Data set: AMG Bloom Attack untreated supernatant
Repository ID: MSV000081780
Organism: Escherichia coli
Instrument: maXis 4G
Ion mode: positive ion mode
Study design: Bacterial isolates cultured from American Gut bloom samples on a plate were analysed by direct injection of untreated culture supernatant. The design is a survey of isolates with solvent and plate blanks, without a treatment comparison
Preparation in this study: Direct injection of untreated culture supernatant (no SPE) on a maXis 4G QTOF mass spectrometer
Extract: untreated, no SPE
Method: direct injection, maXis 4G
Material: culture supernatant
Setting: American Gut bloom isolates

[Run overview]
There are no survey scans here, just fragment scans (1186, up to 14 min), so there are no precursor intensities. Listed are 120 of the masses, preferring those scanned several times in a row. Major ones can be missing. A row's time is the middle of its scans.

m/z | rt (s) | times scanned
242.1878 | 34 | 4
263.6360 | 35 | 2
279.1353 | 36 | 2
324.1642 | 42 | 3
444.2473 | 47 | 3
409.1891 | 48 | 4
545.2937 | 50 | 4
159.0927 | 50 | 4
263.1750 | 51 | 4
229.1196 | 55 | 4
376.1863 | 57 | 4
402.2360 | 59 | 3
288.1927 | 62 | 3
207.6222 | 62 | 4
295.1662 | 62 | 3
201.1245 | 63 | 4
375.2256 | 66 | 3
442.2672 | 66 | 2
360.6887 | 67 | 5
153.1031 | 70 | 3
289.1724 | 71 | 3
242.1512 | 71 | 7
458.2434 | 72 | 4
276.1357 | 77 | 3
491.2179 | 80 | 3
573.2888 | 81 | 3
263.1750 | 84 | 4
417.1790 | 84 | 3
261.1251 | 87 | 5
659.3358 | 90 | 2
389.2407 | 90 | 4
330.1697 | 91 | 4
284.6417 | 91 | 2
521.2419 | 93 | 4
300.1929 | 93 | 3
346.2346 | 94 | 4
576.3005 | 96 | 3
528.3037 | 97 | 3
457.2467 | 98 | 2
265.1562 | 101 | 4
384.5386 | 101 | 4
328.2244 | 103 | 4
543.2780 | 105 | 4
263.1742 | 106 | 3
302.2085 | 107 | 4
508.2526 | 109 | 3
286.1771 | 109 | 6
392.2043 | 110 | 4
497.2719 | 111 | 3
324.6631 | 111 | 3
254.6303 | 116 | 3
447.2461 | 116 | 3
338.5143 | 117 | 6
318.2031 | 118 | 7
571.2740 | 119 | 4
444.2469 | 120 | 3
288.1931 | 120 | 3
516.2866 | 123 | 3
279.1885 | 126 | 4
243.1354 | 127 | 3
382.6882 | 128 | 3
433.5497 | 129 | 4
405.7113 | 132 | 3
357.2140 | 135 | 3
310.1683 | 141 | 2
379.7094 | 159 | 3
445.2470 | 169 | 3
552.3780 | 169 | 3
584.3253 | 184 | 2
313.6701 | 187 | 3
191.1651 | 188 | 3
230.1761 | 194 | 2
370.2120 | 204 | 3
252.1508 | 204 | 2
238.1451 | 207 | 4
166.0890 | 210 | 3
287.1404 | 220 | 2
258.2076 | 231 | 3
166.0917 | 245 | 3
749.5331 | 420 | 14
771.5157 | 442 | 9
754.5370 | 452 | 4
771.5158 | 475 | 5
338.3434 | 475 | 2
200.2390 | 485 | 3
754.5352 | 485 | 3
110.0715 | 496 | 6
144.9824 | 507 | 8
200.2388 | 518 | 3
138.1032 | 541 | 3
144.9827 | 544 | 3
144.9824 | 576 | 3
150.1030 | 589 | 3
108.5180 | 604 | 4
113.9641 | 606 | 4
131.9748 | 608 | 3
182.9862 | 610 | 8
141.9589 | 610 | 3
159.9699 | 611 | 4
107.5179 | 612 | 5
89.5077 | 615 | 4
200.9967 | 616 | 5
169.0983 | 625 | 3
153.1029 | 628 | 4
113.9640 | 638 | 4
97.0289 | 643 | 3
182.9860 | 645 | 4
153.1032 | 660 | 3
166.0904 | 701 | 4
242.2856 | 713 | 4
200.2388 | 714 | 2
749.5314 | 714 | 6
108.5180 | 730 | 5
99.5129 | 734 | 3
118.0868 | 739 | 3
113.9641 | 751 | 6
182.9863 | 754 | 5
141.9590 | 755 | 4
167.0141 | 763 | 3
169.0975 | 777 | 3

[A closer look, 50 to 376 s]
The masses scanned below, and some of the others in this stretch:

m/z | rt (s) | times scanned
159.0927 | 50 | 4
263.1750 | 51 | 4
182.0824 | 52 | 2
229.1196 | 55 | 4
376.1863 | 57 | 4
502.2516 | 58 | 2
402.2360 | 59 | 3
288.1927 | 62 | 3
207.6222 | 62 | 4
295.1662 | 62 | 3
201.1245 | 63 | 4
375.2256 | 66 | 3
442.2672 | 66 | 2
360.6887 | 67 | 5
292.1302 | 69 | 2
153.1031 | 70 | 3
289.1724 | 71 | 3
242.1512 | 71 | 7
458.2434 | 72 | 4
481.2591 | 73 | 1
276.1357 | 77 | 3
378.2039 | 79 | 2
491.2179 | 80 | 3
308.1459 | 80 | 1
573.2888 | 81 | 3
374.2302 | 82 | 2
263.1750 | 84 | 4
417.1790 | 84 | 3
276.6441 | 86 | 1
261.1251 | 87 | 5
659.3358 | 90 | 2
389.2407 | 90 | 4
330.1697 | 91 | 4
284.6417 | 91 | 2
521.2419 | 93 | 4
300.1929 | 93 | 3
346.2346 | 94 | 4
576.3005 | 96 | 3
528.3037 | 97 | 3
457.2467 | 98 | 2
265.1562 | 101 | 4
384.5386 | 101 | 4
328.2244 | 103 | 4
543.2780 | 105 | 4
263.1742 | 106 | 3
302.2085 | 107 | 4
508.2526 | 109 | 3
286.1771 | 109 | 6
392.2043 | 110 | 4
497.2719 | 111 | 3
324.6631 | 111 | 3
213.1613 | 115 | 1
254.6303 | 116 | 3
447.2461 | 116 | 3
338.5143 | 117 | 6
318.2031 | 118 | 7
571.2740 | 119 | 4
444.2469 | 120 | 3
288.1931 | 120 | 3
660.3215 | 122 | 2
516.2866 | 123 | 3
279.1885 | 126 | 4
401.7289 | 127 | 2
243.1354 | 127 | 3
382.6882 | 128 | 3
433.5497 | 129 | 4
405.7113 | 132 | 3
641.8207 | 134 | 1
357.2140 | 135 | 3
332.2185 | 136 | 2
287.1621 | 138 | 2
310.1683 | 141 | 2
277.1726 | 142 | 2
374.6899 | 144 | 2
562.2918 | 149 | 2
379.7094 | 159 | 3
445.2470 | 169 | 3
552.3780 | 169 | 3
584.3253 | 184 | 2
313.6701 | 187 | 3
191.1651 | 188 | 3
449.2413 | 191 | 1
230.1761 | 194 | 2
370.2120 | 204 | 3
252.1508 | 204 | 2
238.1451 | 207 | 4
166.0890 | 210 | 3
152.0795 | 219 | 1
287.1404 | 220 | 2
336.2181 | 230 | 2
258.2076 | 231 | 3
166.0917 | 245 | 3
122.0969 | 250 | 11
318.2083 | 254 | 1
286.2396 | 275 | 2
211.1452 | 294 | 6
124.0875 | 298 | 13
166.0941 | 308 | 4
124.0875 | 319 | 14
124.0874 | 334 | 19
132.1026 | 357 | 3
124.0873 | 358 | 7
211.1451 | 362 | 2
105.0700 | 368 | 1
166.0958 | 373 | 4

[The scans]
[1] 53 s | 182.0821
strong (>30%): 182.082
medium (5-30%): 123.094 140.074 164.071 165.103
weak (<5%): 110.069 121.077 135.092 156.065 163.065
Neutral losses: H2O to 164.071. Likely formula C9H11NO3 ([M+H]+, ion C9H12NO3+).

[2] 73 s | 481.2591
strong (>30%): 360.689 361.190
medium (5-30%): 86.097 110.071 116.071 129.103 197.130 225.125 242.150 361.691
Small ions: 129.103 C6H13N2O+, 116.071 C5H10NO2+, 110.071 C5H8N3+, 86.097 C5H12N+. Often a marker: 110.071 (histidine immonium); isomers are possible. No formula scored well. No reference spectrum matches.

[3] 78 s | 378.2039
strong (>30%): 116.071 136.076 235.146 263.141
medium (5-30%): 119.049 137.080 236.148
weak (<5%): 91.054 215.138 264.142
Likely formula C19H27N3O5 ([M+H]+, ion C19H28N3O5+). Estimated probability 0.97. Likely class: Carboxylic acids and derivatives.
Chance of each structure for C19H27N3O5 [M+H]+: Val-Tyr-Pro, CC(C)C(N)C(=O)NC(Cc1ccc(O)cc1)C(=O)N1CCCC1C(=O)O (27%) | Tyr-Val-Pro, CC(C)C(NC(=O)C(N)Cc1ccc(O)cc1)C(=O)N1CCCC1C(=O)O (20%) | something else (53%)

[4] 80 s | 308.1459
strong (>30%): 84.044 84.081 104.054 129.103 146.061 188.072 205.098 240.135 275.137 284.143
Small ions: 129.103 C6H13N2O+, 84.081 C5H10N+. Often a marker: 84.081 (lysine or pipecolate immonium); isomers are possible. No formula scored well. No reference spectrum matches.

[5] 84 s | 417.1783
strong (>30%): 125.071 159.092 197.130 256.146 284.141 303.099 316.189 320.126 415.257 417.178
[M+H]+ of C20H24N4O6; probably O=C(O)CC(NC(=O)C(Cc1c[nH]c2ccccc12)NC(=O)C1CCCN1)C(=O)O or a near isomer. Estimated probability 0.78.

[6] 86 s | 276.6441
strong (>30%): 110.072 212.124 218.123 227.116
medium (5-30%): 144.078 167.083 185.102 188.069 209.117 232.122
No formula scored well. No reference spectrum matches.

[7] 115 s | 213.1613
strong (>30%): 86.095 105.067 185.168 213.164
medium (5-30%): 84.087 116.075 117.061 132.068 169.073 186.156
Neutral losses: CO to 185.168. Best ion formula, uncertain: C11H21N2O2+. A better scan would help confirm this.

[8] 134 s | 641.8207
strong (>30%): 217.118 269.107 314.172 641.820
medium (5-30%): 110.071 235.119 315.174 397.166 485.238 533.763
Small ions: 110.071 C5H8N3+. Often a marker: 110.071 (histidine immonium); isomers are possible. No formula scored well. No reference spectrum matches.

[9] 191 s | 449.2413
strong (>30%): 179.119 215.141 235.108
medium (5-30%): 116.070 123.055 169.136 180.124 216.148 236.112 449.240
Likely formula C22H32N4O6 ([M+H]+, ion C22H33N4O6+). Estimated probability 0.78.

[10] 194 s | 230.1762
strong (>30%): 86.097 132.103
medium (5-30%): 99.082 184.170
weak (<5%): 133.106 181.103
Likely formula C12H23NO3 ([M+H]+, ion C12H24NO3+). Estimated probability 0.99. Likely class: Carboxylic acids and derivatives.

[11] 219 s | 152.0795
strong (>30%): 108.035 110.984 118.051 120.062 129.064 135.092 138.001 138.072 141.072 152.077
No formula scored well. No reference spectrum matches.

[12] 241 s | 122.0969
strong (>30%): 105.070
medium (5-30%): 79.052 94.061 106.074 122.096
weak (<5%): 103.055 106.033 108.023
Level 2: Phenethylamine | C8H11N | [M+H]+ | NCCc1ccccc1. Compound class: Benzene and substituted derivatives.

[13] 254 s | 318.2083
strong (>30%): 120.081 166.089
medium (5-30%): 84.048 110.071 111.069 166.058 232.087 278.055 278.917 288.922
Composition C19H28NO3+; not identified further. Some main peaks are unassigned, so the spectrum may be mixed.

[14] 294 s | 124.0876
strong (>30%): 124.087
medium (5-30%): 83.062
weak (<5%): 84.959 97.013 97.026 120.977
Best ion formula, uncertain: C6H10N3+.

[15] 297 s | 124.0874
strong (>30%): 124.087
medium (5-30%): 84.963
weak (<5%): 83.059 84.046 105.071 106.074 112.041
Composition C6H10N3+; not identified further. A better scan would help confirm this.

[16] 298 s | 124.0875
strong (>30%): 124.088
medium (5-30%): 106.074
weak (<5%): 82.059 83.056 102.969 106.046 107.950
Composition C6H10N3+; not identified further. A better scan would help confirm this.

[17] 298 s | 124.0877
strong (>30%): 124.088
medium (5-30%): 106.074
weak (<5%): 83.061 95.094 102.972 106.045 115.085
Best ion formula, uncertain: C6H10N3+. A better scan would help confirm this.

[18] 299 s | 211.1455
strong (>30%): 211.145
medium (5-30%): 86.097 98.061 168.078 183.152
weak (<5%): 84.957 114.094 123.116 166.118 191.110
Best ion formula, uncertain: C11H19N2O2+.

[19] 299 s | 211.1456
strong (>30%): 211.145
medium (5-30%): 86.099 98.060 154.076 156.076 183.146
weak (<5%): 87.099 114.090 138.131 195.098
Best ion formula, uncertain: C11H19N2O2+.

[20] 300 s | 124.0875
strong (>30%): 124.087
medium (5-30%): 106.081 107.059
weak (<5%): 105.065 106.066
Best ion formula, uncertain: C6H10N3+. A better scan would help confirm this.

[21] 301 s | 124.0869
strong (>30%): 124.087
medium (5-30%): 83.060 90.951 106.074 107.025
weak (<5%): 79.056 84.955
Best ion formula, uncertain: C6H10N3+.

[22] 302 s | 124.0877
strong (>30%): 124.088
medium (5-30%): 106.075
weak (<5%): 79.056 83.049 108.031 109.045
Best ion formula, uncertain: C6H10N3+.

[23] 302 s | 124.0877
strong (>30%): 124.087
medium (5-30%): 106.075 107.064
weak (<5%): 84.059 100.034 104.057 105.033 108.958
Composition C6H10N3+; not identified further. A better scan would help confirm this.

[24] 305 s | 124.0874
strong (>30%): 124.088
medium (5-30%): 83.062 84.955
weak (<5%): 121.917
Composition C6H10N3+; not identified further. A better scan would help confirm this.

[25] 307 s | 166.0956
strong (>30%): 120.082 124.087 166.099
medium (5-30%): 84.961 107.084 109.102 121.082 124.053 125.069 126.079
Small ions: 124.087 C6H10N3+. No formula scored well. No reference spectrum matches.

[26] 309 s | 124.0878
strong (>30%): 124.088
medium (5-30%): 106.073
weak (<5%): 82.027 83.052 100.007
Best ion formula, uncertain: C6H10N3+. A better scan would help confirm this.

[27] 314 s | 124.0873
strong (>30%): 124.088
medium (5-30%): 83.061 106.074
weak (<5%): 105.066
Composition C6H10N3+; not identified further. A better scan would help confirm this.

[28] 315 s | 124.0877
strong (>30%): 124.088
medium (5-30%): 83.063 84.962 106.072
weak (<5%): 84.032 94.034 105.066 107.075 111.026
Composition C6H10N3+; not identified further. A better scan would help confirm this.

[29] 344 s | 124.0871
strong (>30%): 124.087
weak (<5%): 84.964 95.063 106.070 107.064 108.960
Likely formula C6H9N3 ([M+H]+, ion C6H10N3+).

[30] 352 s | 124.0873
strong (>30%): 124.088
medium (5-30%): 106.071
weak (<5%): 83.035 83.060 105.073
Composition C6H10N3+; not identified further. A better scan would help confirm this.

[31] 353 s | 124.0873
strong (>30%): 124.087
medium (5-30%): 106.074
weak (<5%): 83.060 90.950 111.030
Composition C6H10N3+; not identified further. A better scan would help confirm this.

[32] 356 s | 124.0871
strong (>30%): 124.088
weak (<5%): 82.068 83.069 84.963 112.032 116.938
Likely formula C6H9N3 ([M+H]+, ion C6H10N3+).

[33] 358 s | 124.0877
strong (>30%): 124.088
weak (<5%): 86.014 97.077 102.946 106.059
Neutral losses: HCN to 97.077. Best ion formula, uncertain: C6H10N3+. A better scan would help confirm this.

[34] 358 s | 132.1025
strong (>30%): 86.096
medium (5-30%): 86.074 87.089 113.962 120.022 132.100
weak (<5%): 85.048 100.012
Neutral losses: CH2O2 to 86.096. [M+H]+ of C6H13NO2; a weak lead is Leucine, CC(C)CC(N)C(=O)O or something close to it. Estimated probability 0.56. Likely class: Carboxylic acids and derivatives. A better scan would help confirm this.

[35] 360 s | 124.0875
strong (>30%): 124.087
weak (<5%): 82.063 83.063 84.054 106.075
Composition C6H10N3+; not identified further.

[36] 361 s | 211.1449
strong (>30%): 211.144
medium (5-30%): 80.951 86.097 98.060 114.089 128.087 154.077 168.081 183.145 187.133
[M+H]+ of C11H18N2O2; a weak lead is Cyclo(proline-leucine), CC(C)CC1NC(=O)C2CCCN2C1=O or something close to it.

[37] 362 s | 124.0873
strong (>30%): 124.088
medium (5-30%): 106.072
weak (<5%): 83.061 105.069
Composition C6H10N3+; not identified further. A better scan would help confirm this.

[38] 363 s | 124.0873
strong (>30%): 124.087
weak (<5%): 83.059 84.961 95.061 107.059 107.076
Composition C6H10N3+; not identified further.

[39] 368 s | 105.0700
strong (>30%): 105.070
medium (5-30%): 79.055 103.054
Composition C8H9+; not identified further. Estimated probability 1.00.
Chance of each structure for C8H10O [M+H-H2O]+: 1-Phenylethanol, CC(O)c1ccccc1 (25%) | 1-ethenylcyclohexa-2,4-dien-1-ol, C=CC1(O)C=CC=CC1 (4%) | something else (71%)

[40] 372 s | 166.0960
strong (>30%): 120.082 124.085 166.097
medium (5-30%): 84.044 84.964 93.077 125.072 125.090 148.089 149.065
Neutral losses: C2H2O to 124.085. Small ions: 84.044 C4H6NO+. Often a marker: 84.044 (glutamate or glutamine fragment); isomers are possible. No formula scored well. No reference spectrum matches.

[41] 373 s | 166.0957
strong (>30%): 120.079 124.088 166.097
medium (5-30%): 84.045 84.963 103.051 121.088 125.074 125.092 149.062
Small ions: 84.045 C4H6NO+. No formula scored well. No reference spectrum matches.

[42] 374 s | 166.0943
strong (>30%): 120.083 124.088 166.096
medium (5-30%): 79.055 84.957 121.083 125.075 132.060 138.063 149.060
No formula scored well. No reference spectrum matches.

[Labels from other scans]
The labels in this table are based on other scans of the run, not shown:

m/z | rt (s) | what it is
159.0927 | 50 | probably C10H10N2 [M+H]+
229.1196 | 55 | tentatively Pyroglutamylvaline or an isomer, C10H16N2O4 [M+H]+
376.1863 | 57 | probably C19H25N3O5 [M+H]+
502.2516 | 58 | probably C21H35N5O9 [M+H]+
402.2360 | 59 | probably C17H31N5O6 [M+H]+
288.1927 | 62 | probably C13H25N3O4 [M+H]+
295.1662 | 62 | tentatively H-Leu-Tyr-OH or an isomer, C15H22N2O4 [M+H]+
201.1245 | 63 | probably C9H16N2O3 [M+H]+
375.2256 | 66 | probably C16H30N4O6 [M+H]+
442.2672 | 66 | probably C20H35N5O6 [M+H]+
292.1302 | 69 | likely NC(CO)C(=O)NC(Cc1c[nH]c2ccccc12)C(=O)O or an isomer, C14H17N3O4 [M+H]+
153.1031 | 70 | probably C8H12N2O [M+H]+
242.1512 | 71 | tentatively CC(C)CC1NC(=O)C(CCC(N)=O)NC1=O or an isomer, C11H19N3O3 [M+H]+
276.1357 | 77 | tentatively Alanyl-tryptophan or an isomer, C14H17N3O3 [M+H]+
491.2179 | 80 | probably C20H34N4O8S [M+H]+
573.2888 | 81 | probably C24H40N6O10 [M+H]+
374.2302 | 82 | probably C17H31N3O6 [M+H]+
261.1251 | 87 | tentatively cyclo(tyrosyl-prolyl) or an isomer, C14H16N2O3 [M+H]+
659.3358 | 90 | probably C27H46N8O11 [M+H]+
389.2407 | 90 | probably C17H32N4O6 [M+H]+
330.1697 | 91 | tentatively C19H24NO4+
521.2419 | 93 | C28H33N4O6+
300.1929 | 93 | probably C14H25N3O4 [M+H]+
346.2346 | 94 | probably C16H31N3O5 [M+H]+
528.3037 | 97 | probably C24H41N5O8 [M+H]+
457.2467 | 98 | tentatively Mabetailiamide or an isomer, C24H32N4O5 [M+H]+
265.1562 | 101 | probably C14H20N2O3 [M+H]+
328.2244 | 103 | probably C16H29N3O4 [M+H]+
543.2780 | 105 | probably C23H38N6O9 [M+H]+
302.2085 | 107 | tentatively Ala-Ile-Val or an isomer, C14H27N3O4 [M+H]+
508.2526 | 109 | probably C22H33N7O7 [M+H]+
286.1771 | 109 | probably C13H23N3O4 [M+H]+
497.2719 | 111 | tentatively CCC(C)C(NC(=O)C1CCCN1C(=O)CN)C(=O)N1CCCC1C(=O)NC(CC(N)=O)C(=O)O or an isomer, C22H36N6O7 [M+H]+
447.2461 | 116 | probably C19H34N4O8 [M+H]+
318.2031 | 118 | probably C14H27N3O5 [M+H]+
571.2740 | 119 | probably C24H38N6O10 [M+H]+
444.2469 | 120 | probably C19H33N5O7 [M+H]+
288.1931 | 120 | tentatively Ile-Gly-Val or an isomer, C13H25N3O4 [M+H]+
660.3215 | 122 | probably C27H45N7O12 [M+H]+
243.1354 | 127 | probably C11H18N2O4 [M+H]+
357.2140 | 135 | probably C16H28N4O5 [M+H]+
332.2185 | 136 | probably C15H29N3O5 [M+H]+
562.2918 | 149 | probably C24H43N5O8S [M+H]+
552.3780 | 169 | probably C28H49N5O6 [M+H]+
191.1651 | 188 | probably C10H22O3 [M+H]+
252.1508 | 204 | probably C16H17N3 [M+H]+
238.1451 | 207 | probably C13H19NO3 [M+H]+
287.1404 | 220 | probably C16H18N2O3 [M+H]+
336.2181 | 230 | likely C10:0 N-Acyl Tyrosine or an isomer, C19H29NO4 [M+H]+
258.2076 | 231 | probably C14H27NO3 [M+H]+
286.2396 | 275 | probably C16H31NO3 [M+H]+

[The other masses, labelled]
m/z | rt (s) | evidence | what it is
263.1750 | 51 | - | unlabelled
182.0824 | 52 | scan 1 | probably C9H11NO3 [M+H]+
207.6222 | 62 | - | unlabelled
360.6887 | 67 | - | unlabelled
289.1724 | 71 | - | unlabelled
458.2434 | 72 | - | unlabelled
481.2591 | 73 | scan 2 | unlabelled
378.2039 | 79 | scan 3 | probably C19H27N3O5 [M+H]+
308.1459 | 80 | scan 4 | unlabelled
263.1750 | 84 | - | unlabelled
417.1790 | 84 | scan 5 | likely O=C(O)CC(NC(=O)C(Cc1c[nH]c2ccccc12)NC(=O)C1CCCN1)C(=O)O or an isomer, C20H24N4O6 [M+H]+
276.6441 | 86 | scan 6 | unlabelled
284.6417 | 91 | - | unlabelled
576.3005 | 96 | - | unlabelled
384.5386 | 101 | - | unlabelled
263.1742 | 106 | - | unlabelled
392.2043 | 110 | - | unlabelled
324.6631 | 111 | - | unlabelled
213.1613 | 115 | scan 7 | tentatively C11H21N2O2+
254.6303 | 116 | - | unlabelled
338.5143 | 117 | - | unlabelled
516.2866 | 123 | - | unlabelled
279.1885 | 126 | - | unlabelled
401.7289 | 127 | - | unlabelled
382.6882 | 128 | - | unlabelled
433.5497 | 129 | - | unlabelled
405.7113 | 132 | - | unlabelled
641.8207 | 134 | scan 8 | unlabelled
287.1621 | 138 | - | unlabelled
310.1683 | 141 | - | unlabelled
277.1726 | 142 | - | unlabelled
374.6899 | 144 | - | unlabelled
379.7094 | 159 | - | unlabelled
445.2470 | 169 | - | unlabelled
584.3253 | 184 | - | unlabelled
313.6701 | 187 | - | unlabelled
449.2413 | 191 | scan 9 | probably C22H32N4O6 [M+H]+
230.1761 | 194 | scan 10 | probably C12H23NO3 [M+H]+
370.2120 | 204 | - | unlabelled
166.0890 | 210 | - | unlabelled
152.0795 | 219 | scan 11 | unlabelled
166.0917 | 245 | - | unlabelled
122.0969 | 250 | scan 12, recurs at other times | putatively Phenethylamine, C8H11N [M+H]+ (perhaps background, or a peak's tail)
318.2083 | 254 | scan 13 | probably C19H28NO3+ (the spectrum may be mixed)
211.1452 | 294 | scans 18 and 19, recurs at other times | tentatively C11H19N2O2+ (perhaps background, or a peak's tail)
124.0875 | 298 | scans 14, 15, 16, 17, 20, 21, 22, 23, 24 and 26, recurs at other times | tentatively C6H10N3+ (perhaps background, or a peak's tail)
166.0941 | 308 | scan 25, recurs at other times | unlabelled (perhaps background, or a peak's tail)
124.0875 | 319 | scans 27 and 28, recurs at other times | probably C6H10N3+ (perhaps background, or a peak's tail)
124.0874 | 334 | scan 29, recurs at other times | probably C6H9N3 [M+H]+ (perhaps background, or a peak's tail)
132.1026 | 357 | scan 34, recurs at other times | tentatively Leucine or an isomer, C6H13NO2 [M+H]+ (perhaps background, or a peak's tail)
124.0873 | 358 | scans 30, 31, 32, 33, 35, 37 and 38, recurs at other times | probably C6H9N3 [M+H]+ (perhaps background, or a peak's tail)
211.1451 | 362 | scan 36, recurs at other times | tentatively Cyclo(proline-leucine) or an isomer, C11H18N2O2 [M+H]+ (perhaps background, or a peak's tail)
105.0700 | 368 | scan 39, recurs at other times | C8H9+ (perhaps background, or a peak's tail)
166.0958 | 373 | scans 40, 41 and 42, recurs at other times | unlabelled (perhaps background, or a peak's tail)